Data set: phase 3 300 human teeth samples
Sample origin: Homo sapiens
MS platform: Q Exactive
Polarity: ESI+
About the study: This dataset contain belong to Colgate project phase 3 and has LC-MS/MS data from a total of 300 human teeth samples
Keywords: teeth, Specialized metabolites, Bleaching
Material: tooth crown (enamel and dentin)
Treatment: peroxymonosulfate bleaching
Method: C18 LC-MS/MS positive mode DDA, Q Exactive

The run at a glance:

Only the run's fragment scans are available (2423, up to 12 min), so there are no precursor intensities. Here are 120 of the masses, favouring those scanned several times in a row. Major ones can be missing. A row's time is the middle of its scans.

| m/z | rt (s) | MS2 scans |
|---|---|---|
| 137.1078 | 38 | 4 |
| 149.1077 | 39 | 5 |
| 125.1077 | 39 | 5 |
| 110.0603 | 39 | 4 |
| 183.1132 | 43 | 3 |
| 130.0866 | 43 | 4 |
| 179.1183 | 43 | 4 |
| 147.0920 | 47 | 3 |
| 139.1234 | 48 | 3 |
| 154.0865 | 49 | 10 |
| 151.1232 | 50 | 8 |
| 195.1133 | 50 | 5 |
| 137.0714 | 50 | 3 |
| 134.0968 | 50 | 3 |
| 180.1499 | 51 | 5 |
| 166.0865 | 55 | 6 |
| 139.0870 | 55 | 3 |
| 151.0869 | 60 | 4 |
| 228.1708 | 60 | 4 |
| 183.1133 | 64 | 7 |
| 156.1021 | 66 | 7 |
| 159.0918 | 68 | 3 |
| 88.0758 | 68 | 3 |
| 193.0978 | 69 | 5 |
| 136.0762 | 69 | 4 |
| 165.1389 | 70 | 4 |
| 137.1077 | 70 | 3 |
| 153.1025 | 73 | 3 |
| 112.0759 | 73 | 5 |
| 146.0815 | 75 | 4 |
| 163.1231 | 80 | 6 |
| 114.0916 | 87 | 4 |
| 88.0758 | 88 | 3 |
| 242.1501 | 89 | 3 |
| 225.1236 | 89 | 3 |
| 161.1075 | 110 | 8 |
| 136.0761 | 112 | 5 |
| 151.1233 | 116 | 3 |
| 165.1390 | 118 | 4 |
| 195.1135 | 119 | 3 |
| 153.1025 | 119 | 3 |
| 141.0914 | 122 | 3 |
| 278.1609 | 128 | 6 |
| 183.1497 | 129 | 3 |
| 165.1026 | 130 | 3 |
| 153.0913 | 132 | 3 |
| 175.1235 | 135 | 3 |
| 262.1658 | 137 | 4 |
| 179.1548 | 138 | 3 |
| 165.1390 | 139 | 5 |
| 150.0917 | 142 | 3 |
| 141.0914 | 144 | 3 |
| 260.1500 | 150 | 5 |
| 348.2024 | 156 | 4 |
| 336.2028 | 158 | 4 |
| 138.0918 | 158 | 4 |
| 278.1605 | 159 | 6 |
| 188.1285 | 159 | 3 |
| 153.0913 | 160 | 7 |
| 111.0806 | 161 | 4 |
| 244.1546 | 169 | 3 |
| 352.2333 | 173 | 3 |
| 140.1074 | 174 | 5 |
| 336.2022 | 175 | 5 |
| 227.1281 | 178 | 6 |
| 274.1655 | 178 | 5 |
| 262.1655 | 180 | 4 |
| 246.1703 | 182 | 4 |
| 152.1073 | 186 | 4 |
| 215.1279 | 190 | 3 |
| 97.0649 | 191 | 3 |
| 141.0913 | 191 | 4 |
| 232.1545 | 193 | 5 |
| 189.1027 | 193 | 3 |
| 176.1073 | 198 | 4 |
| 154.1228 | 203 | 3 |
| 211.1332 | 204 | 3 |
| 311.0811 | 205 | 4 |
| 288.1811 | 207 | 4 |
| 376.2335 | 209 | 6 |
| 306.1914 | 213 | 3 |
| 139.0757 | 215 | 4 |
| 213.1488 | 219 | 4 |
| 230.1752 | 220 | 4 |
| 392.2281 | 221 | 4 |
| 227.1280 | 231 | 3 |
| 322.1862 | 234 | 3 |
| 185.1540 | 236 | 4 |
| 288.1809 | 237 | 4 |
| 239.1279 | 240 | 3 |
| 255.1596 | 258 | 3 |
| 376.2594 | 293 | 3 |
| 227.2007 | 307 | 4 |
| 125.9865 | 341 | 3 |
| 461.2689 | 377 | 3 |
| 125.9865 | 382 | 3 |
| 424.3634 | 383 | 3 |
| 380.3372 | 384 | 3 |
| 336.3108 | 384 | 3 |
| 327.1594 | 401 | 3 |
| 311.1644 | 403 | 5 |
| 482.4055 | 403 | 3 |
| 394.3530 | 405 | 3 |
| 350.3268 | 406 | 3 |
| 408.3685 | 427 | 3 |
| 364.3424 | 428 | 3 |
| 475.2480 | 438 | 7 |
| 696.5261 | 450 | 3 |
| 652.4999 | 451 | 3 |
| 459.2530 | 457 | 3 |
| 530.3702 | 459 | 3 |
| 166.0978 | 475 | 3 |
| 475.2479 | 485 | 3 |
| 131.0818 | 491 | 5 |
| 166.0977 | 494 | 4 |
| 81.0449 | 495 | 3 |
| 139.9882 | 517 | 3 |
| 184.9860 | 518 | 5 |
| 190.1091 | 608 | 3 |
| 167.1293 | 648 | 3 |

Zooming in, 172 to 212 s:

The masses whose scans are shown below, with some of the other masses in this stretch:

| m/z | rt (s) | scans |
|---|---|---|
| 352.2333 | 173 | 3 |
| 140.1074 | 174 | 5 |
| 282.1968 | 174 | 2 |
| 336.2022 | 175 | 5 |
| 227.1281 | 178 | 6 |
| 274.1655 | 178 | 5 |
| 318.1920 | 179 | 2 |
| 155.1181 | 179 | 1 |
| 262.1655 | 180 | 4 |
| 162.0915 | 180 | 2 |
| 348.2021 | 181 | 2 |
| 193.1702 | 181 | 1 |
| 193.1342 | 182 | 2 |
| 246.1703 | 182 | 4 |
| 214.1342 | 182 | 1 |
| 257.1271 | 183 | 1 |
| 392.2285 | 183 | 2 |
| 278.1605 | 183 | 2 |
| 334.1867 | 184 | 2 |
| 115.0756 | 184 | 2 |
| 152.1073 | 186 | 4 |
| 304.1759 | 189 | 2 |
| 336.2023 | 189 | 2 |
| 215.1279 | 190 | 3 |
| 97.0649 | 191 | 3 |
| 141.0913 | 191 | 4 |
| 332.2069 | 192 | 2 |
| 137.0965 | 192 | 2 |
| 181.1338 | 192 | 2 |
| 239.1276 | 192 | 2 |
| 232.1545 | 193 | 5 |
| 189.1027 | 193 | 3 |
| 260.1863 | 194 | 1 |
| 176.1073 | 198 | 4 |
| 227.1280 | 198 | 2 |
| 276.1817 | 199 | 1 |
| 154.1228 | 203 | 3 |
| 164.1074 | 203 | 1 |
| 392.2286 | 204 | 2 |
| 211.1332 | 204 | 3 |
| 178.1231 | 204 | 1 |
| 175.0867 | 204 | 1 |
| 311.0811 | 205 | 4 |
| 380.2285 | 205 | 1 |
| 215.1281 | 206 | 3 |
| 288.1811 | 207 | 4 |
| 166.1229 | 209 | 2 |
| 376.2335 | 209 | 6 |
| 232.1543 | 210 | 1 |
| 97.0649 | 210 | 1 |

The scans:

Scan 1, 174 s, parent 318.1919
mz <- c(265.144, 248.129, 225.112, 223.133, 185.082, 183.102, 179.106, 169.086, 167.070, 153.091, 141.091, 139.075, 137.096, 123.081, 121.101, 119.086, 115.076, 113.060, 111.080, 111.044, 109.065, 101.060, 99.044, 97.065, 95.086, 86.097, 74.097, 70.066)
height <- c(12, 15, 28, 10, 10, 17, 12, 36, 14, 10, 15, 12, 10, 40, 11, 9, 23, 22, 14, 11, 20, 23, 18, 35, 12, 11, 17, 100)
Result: Ion formula C15H28NO6+; adduct and structure open. This scan alone may not settle the call. Estimated probability 0.96.
Assigned peaks: m/z 95.086 C7H11+ | m/z 97.065 C6H9O+ | m/z 99.044 C5H7O2+ | m/z 101.060 C5H9O2+ | m/z 109.065 C7H9O+ | m/z 111.044 C6H7O2+ | m/z 111.080 C7H11O+ | m/z 113.060 C6H9O2+ | m/z 115.076 C6H11O2+ | m/z 119.086 C9H11+ | m/z 121.101 C9H13+ | m/z 123.081 C8H11O+ | m/z 137.096 C9H13O+ | m/z 139.075 C8H11O2+ | m/z 141.091 C8H13O2+ | m/z 153.091 C9H13O2+ | m/z 167.070 C9H11O3+ | m/z 169.086 C9H13O3+ | m/z 183.102 C10H15O3+ | m/z 185.082 C9H13O4+ | m/z 223.133 C13H19O3+ | m/z 225.112 C12H17O4+ | m/z 248.129 C14H18NO3+ | m/z 265.144 C15H21O4+

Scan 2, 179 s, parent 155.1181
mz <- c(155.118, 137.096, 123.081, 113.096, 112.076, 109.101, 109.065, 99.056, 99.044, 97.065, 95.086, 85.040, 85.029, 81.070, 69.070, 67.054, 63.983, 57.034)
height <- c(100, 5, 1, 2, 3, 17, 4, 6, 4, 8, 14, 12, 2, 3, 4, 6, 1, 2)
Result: Likely formula C8H14N2O ([M+H]+, ion C8H15N2O+). Estimated probability 0.87.
Assigned peaks: m/z 57.034 C3H5O+ | m/z 67.054 C5H7+ | m/z 69.070 C5H9+ | m/z 81.070 C6H9+ | m/z 85.040 C3H5N2O+ | m/z 95.086 C7H11+ | m/z 97.065 C6H9O+ | m/z 99.056 C4H7N2O+ | m/z 109.065 C7H9O+ | m/z 112.076 C6H10NO+ | m/z 113.096 C7H13O+ | m/z 155.118 C8H15N2O+ precursor
Structure candidates for C8H14N2O [M+H]+, most likely first: 4-pentyl-1,3-dihydroimidazol-2-one, CCCCCc1c[nH]c(=O)[nH]1 0.13 | something else 0.87

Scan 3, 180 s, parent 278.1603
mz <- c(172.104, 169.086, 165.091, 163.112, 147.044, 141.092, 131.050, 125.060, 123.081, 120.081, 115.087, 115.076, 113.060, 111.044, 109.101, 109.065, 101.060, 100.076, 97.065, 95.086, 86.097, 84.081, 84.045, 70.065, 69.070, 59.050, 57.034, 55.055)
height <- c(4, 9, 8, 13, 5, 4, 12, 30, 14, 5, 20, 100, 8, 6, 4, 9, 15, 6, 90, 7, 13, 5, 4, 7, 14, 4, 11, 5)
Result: Likely formula C12H20O6 ([M+NH4]+, ion C12H24NO6+). Estimated probability 0.89.
Assigned peaks: m/z 55.055 C4H7+ | m/z 57.034 C3H5O+ | m/z 59.050 C3H7O+ | m/z 69.070 C5H9+ | m/z 95.086 C7H11+ | m/z 97.065 C6H9O+ | m/z 101.060 C5H9O2+ | m/z 109.065 C7H9O+ | m/z 111.044 C6H7O2+ | m/z 113.060 C6H9O2+ | m/z 115.076 C6H11O2+ | m/z 123.081 C8H11O+ | m/z 125.060 C7H9O2+ | m/z 131.050 C9H7O+ | m/z 141.092 C8H13O2+ | m/z 147.044 C9H7O2+ | m/z 163.112 C11H15O+ | m/z 165.091 C10H13O2+ | m/z 169.086 C9H13O3+

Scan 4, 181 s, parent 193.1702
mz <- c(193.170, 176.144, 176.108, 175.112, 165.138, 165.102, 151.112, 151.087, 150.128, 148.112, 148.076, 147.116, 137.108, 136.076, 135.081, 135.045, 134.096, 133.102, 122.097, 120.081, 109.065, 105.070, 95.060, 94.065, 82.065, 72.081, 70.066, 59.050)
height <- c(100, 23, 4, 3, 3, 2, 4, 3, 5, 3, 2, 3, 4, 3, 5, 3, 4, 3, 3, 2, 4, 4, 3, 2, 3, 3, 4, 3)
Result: Likely formula C12H20N2 ([M+H]+, ion C12H21N2+). Estimated probability 0.74.
Assigned peaks: m/z 70.066 C4H8N+ | m/z 72.081 C4H10N+ | m/z 82.065 C5H8N+ | m/z 94.065 C6H8N+ | m/z 95.060 C5H7N2+ | m/z 105.070 C8H9+ | m/z 120.081 C8H10N+ | m/z 122.097 C8H12N+ | m/z 133.102 C10H13+ | m/z 134.096 C9H12N+ | m/z 137.108 C8H13N2+ | m/z 147.116 C11H15+ | m/z 148.112 C10H14N+ | m/z 150.128 C10H16N+ | m/z 165.138 C10H17N2+ | m/z 176.144 C12H18N+ | m/z 193.170 C12H21N2+ precursor

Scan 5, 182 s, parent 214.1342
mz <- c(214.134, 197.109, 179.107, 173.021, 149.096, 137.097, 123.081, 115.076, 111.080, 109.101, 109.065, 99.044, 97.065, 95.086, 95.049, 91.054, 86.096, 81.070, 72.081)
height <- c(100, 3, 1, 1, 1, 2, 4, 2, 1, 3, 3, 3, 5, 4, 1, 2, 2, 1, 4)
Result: Ion formula probably C13H16N3+. This scan alone may not settle the call.

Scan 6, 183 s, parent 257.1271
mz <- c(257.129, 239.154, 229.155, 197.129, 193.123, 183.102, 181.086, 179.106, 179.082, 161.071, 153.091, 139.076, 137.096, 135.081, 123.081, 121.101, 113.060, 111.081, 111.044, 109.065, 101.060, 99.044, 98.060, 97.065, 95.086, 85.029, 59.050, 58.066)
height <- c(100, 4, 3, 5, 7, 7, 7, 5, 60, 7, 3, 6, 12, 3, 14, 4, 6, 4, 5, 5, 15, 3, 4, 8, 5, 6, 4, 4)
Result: Ion formula probably C15H17N2O2+. Estimated probability 0.78.
Assigned peaks: m/z 58.066 C3H8N+ | m/z 59.050 C3H7O+ | m/z 85.029 C4H5O2+ | m/z 95.086 C7H11+ | m/z 97.065 C6H9O+ | m/z 98.060 C5H8NO+ | m/z 99.044 C5H7O2+ | m/z 101.060 C5H9O2+ | m/z 109.065 C7H9O+ | m/z 111.044 C6H7O2+ | m/z 111.081 C7H11O+ | m/z 113.060 C6H9O2+ | m/z 121.101 C9H13+ | m/z 123.081 C8H11O+ | m/z 135.081 C9H11O+ | m/z 137.096 C9H13O+ | m/z 139.076 C8H11O2+ | m/z 153.091 C9H13O2+ | m/z 161.071 C9H9N2O+ | m/z 179.082 C9H11N2O2+ | m/z 179.106 C11H15O2+ | m/z 257.129 C15H17N2O2+ precursor

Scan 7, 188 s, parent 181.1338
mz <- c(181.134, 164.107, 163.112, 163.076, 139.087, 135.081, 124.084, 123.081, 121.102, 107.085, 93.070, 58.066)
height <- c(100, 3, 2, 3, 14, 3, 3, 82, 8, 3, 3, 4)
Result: Ion formula C10H17N2O+; adduct and structure open. Estimated probability 1.00.
Assigned peaks: m/z 58.066 C3H8N+ | m/z 121.102 C9H13+ | m/z 123.081 C8H11O+ | m/z 139.087 C7H11N2O+ | m/z 181.134 C10H17N2O+ precursor

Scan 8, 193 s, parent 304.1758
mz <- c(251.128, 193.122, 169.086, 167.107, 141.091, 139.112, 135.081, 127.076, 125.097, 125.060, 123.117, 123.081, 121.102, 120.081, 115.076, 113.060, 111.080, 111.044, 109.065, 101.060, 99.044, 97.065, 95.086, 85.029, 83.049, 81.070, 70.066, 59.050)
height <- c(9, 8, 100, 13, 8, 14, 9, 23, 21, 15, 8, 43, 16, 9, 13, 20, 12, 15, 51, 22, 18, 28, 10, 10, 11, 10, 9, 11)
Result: Ion formula C14H26NO6+; adduct and structure open. Estimated probability 1.00.
Assigned peaks: m/z 59.050 C3H7O+ | m/z 81.070 C6H9+ | m/z 83.049 C5H7O+ | m/z 85.029 C4H5O2+ | m/z 95.086 C7H11+ | m/z 97.065 C6H9O+ | m/z 99.044 C5H7O2+ | m/z 101.060 C5H9O2+ | m/z 109.065 C7H9O+ | m/z 111.044 C6H7O2+ | m/z 111.080 C7H11O+ | m/z 113.060 C6H9O2+ | m/z 115.076 C6H11O2+ | m/z 121.102 C9H13+ | m/z 123.081 C8H11O+ | m/z 123.117 C9H15+ | m/z 125.060 C7H9O2+ | m/z 125.097 C8H13O+ | m/z 127.076 C7H11O2+ | m/z 135.081 C9H11O+ | m/z 139.112 C9H15O+ | m/z 141.091 C8H13O2+ | m/z 167.107 C10H15O2+ | m/z 169.086 C9H13O3+ | m/z 251.128 C14H19O4+

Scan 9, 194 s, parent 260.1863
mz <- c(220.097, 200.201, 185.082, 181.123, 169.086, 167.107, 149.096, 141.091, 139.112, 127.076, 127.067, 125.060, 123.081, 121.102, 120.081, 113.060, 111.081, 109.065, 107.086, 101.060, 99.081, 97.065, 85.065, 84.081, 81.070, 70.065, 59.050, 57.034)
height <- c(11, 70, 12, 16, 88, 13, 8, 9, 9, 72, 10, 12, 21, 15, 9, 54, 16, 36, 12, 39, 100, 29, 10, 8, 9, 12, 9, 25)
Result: Ion formula C13H26NO4+; adduct and structure open. Estimated probability 0.97.
Assigned peaks: m/z 57.034 C3H5O+ | m/z 59.050 C3H7O+ | m/z 81.070 C6H9+ | m/z 85.065 C5H9O+ | m/z 97.065 C6H9O+ | m/z 99.081 C6H11O+ | m/z 101.060 C5H9O2+ | m/z 107.086 C8H11+ | m/z 109.065 C7H9O+ | m/z 111.081 C7H11O+ | m/z 113.060 C6H9O2+ | m/z 121.102 C9H13+ | m/z 123.081 C8H11O+ | m/z 125.060 C7H9O2+ | m/z 127.076 C7H11O2+ | m/z 139.112 C9H15O+ | m/z 141.091 C8H13O2+ | m/z 149.096 C10H13O+ | m/z 167.107 C10H15O2+ | m/z 181.123 C11H17O2+

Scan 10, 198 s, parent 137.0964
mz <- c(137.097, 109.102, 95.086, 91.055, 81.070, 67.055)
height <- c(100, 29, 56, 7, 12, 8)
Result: Ion formula C9H13O+; adduct and structure open. Estimated probability 1.00.
Assigned peaks: m/z 67.055 C5H7+ | m/z 81.070 C6H9+ | m/z 91.055 C7H7+ | m/z 95.086 C7H11+ | m/z 109.102 C8H13+ | m/z 137.097 C9H13O+ precursor

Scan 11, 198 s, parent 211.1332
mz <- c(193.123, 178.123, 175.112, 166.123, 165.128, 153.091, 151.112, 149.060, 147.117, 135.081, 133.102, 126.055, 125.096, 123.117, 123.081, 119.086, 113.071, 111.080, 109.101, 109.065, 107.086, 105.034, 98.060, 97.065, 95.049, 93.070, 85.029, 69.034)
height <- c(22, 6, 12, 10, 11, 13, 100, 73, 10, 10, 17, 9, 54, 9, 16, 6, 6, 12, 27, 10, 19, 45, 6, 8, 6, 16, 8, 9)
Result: Ion formula C12H19O3+; adduct and structure open. Estimated probability 1.00.
Assigned peaks: m/z 69.034 C4H5O+ | m/z 85.029 C4H5O2+ | m/z 93.070 C7H9+ | m/z 95.049 C6H7O+ | m/z 97.065 C6H9O+ | m/z 105.034 C7H5O+ | m/z 107.086 C8H11+ | m/z 109.065 C7H9O+ | m/z 109.101 C8H13+ | m/z 111.080 C7H11O+ | m/z 119.086 C9H11+ | m/z 123.081 C8H11O+ | m/z 123.117 C9H15+ | m/z 125.096 C8H13O+ | m/z 133.102 C10H13+ | m/z 135.081 C9H11O+ | m/z 147.117 C11H15+ | m/z 149.060 C9H9O2+ | m/z 151.112 C10H15O+ | m/z 153.091 C9H13O2+ | m/z 165.128 C11H17O+ | m/z 175.112 C12H15O+ | m/z 193.123 C12H17O2+

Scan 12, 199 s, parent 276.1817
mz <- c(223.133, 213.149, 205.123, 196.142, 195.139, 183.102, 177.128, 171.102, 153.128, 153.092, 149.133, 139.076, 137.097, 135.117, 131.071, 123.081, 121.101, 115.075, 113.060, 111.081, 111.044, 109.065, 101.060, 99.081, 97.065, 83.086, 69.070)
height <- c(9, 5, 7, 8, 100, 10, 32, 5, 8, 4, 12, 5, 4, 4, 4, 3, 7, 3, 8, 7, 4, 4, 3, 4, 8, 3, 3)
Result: Likely formula C13H22O5 ([M+NH4]+, ion C13H26NO5+). Estimated probability 0.97.
Assigned peaks: m/z 97.065 C6H9O+ | m/z 111.044 C6H7O2+ | m/z 111.081 C7H11O+ | m/z 113.060 C6H9O2+ | m/z 121.101 C9H13+ | m/z 135.117 C10H15+ | m/z 139.076 C8H11O2+ | m/z 149.133 C11H17+ | m/z 153.128 C10H17O+ | m/z 171.102 C9H15O3+ | m/z 177.128 C12H17O+ | m/z 183.102 C10H15O3+ | m/z 195.139 C12H19O2+ | m/z 205.123 C13H17O2+ | m/z 213.149 C12H21O3+ | m/z 223.133 C13H19O3+

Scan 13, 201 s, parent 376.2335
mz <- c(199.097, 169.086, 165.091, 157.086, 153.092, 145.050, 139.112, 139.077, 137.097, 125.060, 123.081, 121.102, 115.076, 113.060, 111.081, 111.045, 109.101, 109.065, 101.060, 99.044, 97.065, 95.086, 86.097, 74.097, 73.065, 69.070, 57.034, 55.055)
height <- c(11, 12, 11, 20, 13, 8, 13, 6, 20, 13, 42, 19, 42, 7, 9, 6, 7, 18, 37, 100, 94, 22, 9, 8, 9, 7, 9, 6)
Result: Likely formula C18H30O7 ([M+NH4]+, ion C18H34NO7+). Estimated probability 0.95.
Assigned peaks: m/z 55.055 C4H7+ | m/z 57.034 C3H5O+ | m/z 69.070 C5H9+ | m/z 73.065 C4H9O+ | m/z 95.086 C7H11+ | m/z 97.065 C6H9O+ | m/z 99.044 C5H7O2+ | m/z 101.060 C5H9O2+ | m/z 109.065 C7H9O+ | m/z 109.101 C8H13+ | m/z 111.045 C6H7O2+ | m/z 111.081 C7H11O+ | m/z 113.060 C6H9O2+ | m/z 115.076 C6H11O2+ | m/z 121.102 C9H13+ | m/z 123.081 C8H11O+ | m/z 125.060 C7H9O2+ | m/z 137.097 C9H13O+ | m/z 139.077 C8H11O2+ | m/z 139.112 C9H15O+ | m/z 145.050 C6H9O4+ | m/z 153.092 C9H13O2+ | m/z 157.086 C8H13O3+ | m/z 165.091 C10H13O2+ | m/z 169.086 C9H13O3+ | m/z 199.097 C10H15O4+

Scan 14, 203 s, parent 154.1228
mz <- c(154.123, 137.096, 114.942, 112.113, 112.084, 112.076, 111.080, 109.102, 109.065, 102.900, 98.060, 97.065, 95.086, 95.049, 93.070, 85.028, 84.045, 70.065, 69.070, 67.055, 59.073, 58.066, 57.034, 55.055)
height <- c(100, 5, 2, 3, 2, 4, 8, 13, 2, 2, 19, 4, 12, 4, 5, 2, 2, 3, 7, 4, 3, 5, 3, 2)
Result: Ion formula C9H16NO+; adduct and structure open. Estimated probability 1.00.
Assigned peaks: m/z 55.055 C4H7+ | m/z 57.034 C3H5O+ | m/z 58.066 C3H8N+ | m/z 67.055 C5H7+ | m/z 69.070 C5H9+ | m/z 70.065 C4H8N+ | m/z 84.045 C4H6NO+ | m/z 93.070 C7H9+ | m/z 95.049 C6H7O+ | m/z 95.086 C7H11+ | m/z 97.065 C6H9O+ | m/z 98.060 C5H8NO+ | m/z 109.065 C7H9O+ | m/z 109.102 C8H13+ | m/z 111.080 C7H11O+ | m/z 112.076 C6H10NO+ | m/z 112.113 C7H14N+ | m/z 137.096 C9H13O+ | m/z 154.123 C9H16NO+ precursor

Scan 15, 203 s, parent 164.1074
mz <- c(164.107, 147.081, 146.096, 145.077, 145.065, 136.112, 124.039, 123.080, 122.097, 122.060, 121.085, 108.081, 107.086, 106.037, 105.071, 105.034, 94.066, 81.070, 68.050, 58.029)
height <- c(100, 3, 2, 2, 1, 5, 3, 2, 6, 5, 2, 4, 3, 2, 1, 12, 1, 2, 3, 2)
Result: Ion formula C10H14NO+; adduct and structure open. Estimated probability 1.00.
Assigned peaks: m/z 58.029 C2H4NO+ | m/z 68.050 C4H6N+ | m/z 81.070 C6H9+ | m/z 94.066 C6H8N+ | m/z 105.034 C7H5O+ | m/z 105.071 C8H9+ | m/z 107.086 C8H11+ | m/z 108.081 C7H10N+ | m/z 122.060 C7H8NO+ | m/z 122.097 C8H12N+ | m/z 123.080 C8H11O+ | m/z 136.112 C9H14N+ | m/z 146.096 C10H12N+ | m/z 147.081 C10H11O+ | m/z 164.107 C10H14NO+ precursor

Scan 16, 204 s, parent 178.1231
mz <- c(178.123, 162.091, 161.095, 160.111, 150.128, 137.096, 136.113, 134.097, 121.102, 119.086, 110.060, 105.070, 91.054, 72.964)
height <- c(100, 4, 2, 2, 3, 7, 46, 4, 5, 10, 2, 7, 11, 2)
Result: Likely formula C11H15NO ([M+H]+, ion C11H16NO+). Estimated probability 0.93.
Assigned peaks: m/z 91.054 C7H7+ | m/z 105.070 C8H9+ | m/z 110.060 C6H8NO+ | m/z 119.086 C9H11+ | m/z 121.102 C9H13+ | m/z 134.097 C9H12N+ | m/z 136.113 C9H14N+ | m/z 137.096 C9H13O+ | m/z 150.128 C10H16N+ | m/z 162.091 C10H12NO+ | m/z 178.123 C11H16NO+ precursor

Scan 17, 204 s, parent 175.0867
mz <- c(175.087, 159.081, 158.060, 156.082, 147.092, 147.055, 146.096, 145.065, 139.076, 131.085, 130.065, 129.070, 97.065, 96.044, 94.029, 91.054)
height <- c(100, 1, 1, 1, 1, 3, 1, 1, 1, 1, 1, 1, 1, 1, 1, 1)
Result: Ion formula C10H11N2O+; adduct and structure open. Estimated probability 0.98.
Assigned peaks: m/z 91.054 C7H7+ | m/z 94.029 C5H4NO+ | m/z 96.044 C5H6NO+ | m/z 97.065 C6H9O+ | m/z 130.065 C9H8N+ | m/z 147.055 C8H7N2O+ | m/z 147.092 C9H11N2+ | m/z 158.060 C10H8NO+ | m/z 175.087 C10H11N2O+ precursor
Structure candidates for C10H10N2O [M+H]+, most likely first: 2,3-dihydro-1H-pyrazolo[1,2-a]indazol-5-one, O=c1c2ccccc2n2n1CCC2 0.13 | 2-oxo-5,6,7,8-tetrahydro-1H-quinoline-3-carbonitrile, N#Cc1cc2c([nH]c1=O)CCCC2 0.04 | something else 0.83

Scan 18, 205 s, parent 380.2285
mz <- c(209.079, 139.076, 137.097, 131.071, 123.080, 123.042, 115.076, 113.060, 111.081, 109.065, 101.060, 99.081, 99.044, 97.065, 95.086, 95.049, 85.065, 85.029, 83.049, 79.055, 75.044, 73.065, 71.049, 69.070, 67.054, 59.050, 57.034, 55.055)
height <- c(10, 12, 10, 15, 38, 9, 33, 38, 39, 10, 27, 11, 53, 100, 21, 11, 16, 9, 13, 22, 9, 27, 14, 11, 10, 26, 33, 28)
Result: Likely formula C17H30O8 ([M+NH4]+, ion C17H34NO8+). Estimated probability 0.95.
Assigned peaks: m/z 55.055 C4H7+ | m/z 57.034 C3H5O+ | m/z 59.050 C3H7O+ | m/z 67.054 C5H7+ | m/z 69.070 C5H9+ | m/z 71.049 C4H7O+ | m/z 73.065 C4H9O+ | m/z 75.044 C3H7O2+ | m/z 79.055 C6H7+ | m/z 83.049 C5H7O+ | m/z 85.029 C4H5O2+ | m/z 85.065 C5H9O+ | m/z 95.049 C6H7O+ | m/z 95.086 C7H11+ | m/z 97.065 C6H9O+ | m/z 99.044 C5H7O2+ | m/z 99.081 C6H11O+ | m/z 101.060 C5H9O2+ | m/z 109.065 C7H9O+ | m/z 111.081 C7H11O+ | m/z 113.060 C6H9O2+ | m/z 115.076 C6H11O2+ | m/z 123.080 C8H11O+ | m/z 131.071 C6H11O3+ | m/z 137.097 C9H13O+ | m/z 139.076 C8H11O2+

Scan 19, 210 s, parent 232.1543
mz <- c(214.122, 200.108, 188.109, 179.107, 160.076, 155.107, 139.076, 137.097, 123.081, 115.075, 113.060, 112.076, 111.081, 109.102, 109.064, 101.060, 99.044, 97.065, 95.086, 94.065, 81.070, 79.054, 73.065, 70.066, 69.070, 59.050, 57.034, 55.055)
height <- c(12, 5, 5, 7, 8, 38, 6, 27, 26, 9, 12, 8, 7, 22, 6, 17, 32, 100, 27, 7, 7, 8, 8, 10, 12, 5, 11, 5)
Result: Likely formula C11H18O4 ([M+NH4]+, ion C11H22NO4+). Estimated probability 0.95.
Assigned peaks: m/z 55.055 C4H7+ | m/z 57.034 C3H5O+ | m/z 59.050 C3H7O+ | m/z 69.070 C5H9+ | m/z 73.065 C4H9O+ | m/z 79.054 C6H7+ | m/z 81.070 C6H9+ | m/z 95.086 C7H11+ | m/z 97.065 C6H9O+ | m/z 99.044 C5H7O2+ | m/z 101.060 C5H9O2+ | m/z 109.064 C7H9O+ | m/z 109.102 C8H13+ | m/z 111.081 C7H11O+ | m/z 113.060 C6H9O2+ | m/z 115.075 C6H11O2+ | m/z 123.081 C8H11O+ | m/z 137.097 C9H13O+ | m/z 139.076 C8H11O2+ | m/z 155.107 C9H15O2+ | m/z 179.107 C11H15O2+

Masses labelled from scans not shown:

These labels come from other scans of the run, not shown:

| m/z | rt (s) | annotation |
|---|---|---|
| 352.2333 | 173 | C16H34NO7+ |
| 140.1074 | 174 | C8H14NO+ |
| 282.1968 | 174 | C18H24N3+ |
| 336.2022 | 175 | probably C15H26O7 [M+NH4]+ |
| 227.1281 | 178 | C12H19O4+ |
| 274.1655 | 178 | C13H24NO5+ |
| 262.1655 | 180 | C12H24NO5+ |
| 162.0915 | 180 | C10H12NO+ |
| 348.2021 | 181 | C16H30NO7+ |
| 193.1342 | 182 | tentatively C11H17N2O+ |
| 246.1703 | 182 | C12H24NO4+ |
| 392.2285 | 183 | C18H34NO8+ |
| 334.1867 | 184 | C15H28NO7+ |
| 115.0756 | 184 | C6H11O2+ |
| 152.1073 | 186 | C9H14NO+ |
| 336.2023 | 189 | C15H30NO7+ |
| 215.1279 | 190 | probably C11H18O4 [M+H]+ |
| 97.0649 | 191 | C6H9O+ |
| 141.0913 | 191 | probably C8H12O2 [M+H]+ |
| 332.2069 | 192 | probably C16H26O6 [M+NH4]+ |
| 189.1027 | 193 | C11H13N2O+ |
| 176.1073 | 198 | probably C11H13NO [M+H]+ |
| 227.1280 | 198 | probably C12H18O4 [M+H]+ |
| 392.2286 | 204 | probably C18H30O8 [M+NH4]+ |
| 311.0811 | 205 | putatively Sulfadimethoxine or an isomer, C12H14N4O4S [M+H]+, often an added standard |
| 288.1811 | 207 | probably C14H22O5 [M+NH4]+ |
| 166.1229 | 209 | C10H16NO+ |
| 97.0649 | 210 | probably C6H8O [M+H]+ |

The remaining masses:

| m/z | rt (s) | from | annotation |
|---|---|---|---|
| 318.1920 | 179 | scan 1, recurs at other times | probably C15H28NO6+ (perhaps background, or a peak's tail) |
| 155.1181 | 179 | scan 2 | probably C8H14N2O [M+H]+ |
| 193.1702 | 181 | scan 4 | probably C12H20N2 [M+H]+ |
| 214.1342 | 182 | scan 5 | tentatively C13H16N3+ |
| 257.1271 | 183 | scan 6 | tentatively C15H17N2O2+ |
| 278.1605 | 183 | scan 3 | probably C12H20O6 [M+NH4]+ |
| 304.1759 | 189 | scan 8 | C14H26NO6+ |
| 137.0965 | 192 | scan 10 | C9H13O+ |
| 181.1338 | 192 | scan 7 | C10H17N2O+ |
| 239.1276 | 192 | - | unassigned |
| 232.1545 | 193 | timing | probably [M+NH4]+ of the molecule that gives 215.1279 (C11H18O4) |
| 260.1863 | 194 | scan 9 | C13H26NO4+ |
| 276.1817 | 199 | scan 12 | probably C13H22O5 [M+NH4]+ |
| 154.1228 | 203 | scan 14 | C9H16NO+ |
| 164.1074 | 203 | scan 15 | C10H14NO+ |
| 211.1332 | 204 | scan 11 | C12H19O3+ |
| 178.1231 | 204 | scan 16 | probably C11H15NO [M+H]+ |
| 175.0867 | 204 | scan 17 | C10H11N2O+ |
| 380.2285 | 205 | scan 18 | probably C17H30O8 [M+NH4]+ |
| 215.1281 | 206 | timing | probably [M+H]+ of the molecule that gives 232.1543 (C11H18O4) |
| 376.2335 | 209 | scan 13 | probably C18H30O7 [M+NH4]+ |
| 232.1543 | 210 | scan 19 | probably C11H18O4 [M+NH4]+ |

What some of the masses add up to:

- At 190 s, 2 masses probably come from one molecule, C11H18O4: 215.1279 [M+H]+ and 232.1545 [M+NH4]+.
- At 210 s, 2 masses probably come from one molecule, C11H18O4: 232.1543 [M+NH4]+ and 215.1281 [M+H]+.